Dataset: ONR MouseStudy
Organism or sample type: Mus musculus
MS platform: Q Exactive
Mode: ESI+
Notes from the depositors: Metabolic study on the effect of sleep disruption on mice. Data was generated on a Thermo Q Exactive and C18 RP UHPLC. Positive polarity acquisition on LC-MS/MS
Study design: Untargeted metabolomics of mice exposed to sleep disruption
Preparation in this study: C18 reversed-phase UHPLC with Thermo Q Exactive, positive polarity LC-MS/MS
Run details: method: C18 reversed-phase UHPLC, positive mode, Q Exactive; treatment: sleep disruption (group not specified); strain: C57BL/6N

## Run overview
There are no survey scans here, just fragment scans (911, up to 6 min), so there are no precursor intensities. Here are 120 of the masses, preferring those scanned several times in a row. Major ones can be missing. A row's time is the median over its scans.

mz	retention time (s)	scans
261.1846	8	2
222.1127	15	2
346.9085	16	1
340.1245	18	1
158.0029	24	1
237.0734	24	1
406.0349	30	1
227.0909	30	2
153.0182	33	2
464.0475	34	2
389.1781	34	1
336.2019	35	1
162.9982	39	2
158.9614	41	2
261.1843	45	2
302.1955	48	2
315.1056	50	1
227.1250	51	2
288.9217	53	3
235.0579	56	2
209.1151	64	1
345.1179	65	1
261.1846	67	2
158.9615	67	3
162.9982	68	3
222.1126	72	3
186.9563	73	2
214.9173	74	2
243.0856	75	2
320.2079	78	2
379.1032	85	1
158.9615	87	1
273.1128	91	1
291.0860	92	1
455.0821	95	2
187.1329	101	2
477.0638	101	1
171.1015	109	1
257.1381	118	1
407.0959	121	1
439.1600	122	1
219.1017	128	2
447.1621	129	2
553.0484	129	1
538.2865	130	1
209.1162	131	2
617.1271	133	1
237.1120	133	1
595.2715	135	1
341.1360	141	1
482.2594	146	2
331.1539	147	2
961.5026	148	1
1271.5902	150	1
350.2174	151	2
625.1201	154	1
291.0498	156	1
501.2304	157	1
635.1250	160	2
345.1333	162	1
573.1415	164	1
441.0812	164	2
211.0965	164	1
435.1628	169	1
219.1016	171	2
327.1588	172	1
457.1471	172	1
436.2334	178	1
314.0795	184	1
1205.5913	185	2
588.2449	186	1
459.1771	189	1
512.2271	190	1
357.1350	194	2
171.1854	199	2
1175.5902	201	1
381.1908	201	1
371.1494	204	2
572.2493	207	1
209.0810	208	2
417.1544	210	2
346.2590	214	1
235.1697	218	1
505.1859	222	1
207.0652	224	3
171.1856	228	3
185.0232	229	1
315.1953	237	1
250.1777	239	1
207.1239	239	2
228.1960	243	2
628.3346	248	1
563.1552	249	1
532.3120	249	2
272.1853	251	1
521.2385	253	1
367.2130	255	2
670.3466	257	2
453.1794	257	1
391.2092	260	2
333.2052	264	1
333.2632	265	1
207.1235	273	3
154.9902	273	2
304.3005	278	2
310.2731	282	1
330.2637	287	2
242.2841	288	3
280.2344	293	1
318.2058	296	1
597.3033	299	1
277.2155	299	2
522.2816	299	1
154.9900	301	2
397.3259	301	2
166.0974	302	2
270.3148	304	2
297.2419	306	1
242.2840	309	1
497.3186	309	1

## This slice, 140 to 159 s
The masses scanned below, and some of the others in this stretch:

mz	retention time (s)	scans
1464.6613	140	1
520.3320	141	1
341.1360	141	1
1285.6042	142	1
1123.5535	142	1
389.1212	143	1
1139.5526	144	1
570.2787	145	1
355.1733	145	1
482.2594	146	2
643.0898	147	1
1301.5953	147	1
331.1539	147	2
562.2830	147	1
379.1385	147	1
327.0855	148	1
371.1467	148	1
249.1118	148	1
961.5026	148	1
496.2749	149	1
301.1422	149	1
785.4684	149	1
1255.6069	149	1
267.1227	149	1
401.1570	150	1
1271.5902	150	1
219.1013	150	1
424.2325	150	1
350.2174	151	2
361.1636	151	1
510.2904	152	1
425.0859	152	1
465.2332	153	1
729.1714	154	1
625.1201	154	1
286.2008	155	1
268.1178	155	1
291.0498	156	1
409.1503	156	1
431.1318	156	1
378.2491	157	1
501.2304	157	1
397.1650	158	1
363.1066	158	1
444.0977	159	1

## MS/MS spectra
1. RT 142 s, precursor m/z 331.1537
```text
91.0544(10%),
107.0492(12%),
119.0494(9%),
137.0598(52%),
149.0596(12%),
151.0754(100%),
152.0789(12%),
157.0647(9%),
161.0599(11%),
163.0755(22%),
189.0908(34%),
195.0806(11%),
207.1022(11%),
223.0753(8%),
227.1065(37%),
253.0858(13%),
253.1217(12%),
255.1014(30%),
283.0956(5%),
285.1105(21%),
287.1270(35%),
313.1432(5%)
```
Ion formula C19H23O5+; adduct and structure open. (p = 1.00)

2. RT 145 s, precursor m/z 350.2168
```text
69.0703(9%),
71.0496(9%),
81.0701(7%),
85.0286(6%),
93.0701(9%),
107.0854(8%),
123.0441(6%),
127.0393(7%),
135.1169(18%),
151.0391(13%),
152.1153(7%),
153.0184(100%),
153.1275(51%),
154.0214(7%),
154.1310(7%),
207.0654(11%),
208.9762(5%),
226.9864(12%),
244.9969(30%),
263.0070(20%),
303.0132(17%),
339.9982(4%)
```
C16H32NO7+; most likely C16H28O7 as [M+NH4]+. No structure assigned. (p = 0.71)

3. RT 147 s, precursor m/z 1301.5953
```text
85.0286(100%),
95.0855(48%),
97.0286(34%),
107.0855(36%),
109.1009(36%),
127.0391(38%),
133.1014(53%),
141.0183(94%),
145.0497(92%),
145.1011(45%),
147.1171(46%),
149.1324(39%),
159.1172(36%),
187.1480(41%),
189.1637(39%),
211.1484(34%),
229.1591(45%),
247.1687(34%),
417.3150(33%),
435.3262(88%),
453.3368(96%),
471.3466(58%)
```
Fragments with one fitting formula: 147.1171 C11H15+, 145.1011 C11H13+, 133.1014 C10H13+, 95.0855 C7H11+, 85.0286 C4H5O2+.

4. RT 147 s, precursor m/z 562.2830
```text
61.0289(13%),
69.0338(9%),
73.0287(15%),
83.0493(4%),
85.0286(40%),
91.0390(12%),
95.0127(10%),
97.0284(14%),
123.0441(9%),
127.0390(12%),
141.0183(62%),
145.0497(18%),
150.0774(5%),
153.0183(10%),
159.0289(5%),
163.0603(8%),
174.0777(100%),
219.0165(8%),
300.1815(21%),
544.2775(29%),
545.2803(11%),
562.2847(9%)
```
Fragments with one fitting formula: 95.0127 C5H3O2+, 91.0390 C3H7O3+, 85.0286 C4H5O2+, 73.0287 C3H5O2+, 61.0289 C2H5O2+.

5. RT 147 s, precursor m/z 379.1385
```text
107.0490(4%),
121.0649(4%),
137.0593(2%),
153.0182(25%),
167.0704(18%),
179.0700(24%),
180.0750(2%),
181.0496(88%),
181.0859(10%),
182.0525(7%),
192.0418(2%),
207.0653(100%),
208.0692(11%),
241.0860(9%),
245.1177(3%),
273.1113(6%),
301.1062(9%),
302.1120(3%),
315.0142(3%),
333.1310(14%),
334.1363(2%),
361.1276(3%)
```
C19H23O8+; most likely C19H22O8 as [M+H]+. No structure assigned. (p = 0.93).
Chance of each structure for C19H22O8 [M+H]+:
- 0.18 COc1cc(C(=O)C(CO)c2cc(OC)c(O)c(OC)c2)cc(OC)c1O
- 0.07 COc1cc(C(=O)C(CO)Oc2c(OC)cccc2OC)cc(OC)c1O
- 0.75 something else

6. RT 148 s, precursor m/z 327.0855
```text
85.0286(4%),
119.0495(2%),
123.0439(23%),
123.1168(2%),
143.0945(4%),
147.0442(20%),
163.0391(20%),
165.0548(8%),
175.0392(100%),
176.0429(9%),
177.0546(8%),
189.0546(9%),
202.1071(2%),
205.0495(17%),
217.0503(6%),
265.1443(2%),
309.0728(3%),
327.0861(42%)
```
Ion formula C18H15O6+; adduct and structure open. (p = 1.00) Likely class: Flavonoids.

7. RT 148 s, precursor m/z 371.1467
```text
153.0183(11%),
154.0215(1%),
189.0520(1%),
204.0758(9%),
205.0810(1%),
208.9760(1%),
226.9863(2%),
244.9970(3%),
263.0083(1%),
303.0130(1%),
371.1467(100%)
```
Appears at about the same time as scan 2, and together they fit one molecule, C16H28O7, as [M+NH4]+ there and [M+K]+ here. Without that clue: Best ion formula, uncertain: C19H24NaO6+. (p = 0.74)

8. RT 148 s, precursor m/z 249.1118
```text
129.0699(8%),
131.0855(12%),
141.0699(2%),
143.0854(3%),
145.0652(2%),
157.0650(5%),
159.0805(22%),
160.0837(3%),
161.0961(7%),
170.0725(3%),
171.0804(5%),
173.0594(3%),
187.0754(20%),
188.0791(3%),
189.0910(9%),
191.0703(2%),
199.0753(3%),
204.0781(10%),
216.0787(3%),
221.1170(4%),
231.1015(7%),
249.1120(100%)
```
Ion formula C14H17O4+; adduct and structure open. (p = 1.00)

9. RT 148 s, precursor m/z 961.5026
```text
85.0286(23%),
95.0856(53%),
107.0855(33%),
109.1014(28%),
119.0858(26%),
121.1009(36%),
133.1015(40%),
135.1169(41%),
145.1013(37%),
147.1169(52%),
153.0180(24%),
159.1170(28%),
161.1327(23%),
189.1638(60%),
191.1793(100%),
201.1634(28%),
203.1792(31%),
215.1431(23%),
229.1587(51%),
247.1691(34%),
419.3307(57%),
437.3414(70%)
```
Best ion formula, uncertain: C47H77O20+. (p = 0.83)

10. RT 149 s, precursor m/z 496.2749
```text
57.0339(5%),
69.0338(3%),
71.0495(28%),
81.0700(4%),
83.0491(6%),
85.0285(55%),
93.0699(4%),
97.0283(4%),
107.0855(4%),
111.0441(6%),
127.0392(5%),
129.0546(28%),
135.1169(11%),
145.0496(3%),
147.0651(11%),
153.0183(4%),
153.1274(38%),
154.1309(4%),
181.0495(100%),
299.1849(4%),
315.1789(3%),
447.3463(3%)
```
C22H42NO11+; most likely C22H38O11 as [M+NH4]+. No structure assigned. (p = 0.94)

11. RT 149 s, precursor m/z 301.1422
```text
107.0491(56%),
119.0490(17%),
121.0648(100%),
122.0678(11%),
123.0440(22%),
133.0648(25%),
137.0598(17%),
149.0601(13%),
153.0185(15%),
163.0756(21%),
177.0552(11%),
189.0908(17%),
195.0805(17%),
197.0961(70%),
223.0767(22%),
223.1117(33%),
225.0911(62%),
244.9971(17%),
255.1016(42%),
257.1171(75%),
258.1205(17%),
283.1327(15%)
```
Ion formula C18H21O4+; adduct and structure open. (p = 1.00)

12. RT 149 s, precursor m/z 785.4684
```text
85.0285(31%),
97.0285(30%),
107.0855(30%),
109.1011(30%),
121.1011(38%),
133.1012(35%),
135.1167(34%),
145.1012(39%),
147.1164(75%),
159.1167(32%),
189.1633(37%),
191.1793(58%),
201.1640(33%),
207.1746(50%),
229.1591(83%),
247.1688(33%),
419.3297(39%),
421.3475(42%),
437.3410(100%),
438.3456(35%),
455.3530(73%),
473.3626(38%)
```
C41H69O14+; most likely C41H68O14 as [M+H]+. No structure assigned. (p = 0.92)

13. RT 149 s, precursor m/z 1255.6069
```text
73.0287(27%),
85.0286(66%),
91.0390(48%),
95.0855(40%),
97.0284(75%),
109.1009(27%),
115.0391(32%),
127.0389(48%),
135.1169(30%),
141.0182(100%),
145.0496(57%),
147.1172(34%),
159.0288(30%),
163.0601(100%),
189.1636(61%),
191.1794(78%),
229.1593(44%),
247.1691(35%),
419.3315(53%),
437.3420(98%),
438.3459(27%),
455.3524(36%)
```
Best ion formula, uncertain: C62H95O26+. (p = 0.75)

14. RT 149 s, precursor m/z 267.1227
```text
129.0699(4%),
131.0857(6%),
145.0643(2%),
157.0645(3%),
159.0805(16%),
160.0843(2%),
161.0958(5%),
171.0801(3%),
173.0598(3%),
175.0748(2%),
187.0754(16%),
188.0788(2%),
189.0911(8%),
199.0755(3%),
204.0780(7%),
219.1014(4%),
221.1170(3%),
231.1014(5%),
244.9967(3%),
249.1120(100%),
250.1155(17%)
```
C14H19O5+; most likely C14H18O5 as [M+H]+. No structure assigned. (p = 0.94)

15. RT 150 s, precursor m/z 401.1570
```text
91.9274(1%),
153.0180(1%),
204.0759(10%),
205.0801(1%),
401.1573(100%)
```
Best ion formula, uncertain: C20H26NaO7+. (p = 0.83).
Chance of each structure for C20H26O7 [M+Na]+:
- 0.14 4,7,9,9'-Tetrahydroxy-3,3'-dimethoxy-8-O-4'-neolignan, COc1cc(C(O)C(CO)Oc2ccc(CCCO)cc2OC)ccc1O
- 0.10 COc1cc(C(O)C(OC)Oc2ccc(CCCO)cc2OC)ccc1O (in silico)
- 0.03 CCc1cc(OC)c(OC(CO)C(O)c2ccc(OC)c(O)c2)c(OC)c1 (in silico)
- 0.73 something else

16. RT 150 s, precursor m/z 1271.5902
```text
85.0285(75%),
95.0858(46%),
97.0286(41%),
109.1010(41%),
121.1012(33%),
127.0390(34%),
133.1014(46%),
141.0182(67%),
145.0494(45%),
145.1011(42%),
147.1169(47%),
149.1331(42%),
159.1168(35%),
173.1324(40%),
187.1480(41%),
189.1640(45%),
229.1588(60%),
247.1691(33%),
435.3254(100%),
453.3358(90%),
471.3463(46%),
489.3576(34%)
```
Best ion formula, uncertain: C58H95O30+. (p = 0.83)

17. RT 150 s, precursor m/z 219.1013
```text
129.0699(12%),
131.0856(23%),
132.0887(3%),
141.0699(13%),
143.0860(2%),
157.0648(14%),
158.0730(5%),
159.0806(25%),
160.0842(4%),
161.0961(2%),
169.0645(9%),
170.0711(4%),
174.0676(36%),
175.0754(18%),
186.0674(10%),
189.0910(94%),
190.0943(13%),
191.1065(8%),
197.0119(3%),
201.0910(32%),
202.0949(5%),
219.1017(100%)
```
Ion formula C13H15O3+; adduct and structure open. (p = 1.00)

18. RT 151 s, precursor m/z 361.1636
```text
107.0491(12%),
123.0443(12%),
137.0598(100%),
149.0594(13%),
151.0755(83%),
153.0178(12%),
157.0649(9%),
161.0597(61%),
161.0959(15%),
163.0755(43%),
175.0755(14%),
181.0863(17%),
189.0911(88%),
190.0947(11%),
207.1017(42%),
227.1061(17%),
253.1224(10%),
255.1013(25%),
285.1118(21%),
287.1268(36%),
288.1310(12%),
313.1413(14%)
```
Ion formula C20H25O6+; adduct and structure open. (p = 1.00)

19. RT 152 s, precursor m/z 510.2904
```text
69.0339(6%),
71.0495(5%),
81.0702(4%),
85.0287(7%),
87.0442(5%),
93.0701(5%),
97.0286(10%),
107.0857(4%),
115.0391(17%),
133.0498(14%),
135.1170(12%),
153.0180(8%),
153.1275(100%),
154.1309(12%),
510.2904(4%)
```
Best ion formula, uncertain: C23H44NO11+. (p = 0.61)

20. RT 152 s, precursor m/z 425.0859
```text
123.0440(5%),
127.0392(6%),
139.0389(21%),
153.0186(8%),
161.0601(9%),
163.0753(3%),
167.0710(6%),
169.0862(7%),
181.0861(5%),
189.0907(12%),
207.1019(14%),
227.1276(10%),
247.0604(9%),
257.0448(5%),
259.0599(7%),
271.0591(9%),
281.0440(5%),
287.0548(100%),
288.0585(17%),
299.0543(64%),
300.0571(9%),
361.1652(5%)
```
Ion formula C22H17O9+; adduct and structure open. (p = 0.98)

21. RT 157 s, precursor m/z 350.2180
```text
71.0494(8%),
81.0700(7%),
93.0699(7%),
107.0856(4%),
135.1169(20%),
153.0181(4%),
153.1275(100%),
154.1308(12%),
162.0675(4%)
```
C16H32NO7+; most likely C16H28O7 as [M+NH4]+. No structure assigned. (p = 0.98)

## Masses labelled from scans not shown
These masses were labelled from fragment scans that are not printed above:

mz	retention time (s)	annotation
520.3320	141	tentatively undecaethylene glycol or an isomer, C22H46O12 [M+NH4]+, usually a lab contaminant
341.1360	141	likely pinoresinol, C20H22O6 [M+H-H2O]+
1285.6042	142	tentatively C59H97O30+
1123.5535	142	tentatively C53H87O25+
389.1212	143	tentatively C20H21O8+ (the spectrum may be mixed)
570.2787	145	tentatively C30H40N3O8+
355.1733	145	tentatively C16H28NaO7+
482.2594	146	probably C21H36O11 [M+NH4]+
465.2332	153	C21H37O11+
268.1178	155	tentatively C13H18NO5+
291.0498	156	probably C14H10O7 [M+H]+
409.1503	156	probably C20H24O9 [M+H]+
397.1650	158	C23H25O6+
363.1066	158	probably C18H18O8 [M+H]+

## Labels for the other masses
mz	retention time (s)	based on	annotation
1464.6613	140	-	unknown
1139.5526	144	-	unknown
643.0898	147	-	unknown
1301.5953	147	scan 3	unknown
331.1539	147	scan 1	C19H23O5+
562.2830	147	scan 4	unknown
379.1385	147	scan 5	probably C19H22O8 [M+H]+
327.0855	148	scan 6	C18H15O6+
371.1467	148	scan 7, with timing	tentatively C19H24NaO6+, though it may just be [M+K]+ of the molecule that gives 350.2174 (C16H28O7)
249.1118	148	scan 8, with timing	probably [M+H-H2O]+ of the molecule that gives 267.1227 (C14H18O5)
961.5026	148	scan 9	tentatively C47H77O20+
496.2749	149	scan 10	probably C22H38O11 [M+NH4]+
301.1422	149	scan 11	C18H21O4+
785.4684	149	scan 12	probably C41H68O14 [M+H]+
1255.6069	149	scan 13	tentatively C62H95O26+
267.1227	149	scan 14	probably C14H18O5 [M+H]+
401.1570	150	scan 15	tentatively C20H26NaO7+
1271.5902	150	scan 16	tentatively C58H95O30+
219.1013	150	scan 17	C13H15O3+
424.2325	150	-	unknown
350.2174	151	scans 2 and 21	probably C16H28O7 [M+NH4]+
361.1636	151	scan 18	C20H25O6+
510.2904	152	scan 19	tentatively C23H44NO11+
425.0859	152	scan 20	C22H17O9+
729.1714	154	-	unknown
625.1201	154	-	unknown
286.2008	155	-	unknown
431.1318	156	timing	probably [M+Na]+ of the molecule that gives 409.1503 (C20H24O9)
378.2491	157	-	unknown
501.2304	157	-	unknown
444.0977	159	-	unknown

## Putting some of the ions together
- At 149 s, 2 masses probably come from one molecule, C14H18O5: 267.1227 [M+H]+ and 249.1118 [M+H-H2O]+.
- At 156 s, 2 masses probably come from one molecule, C20H24O9: 409.1503 [M+H]+ and 431.1318 [M+Na]+.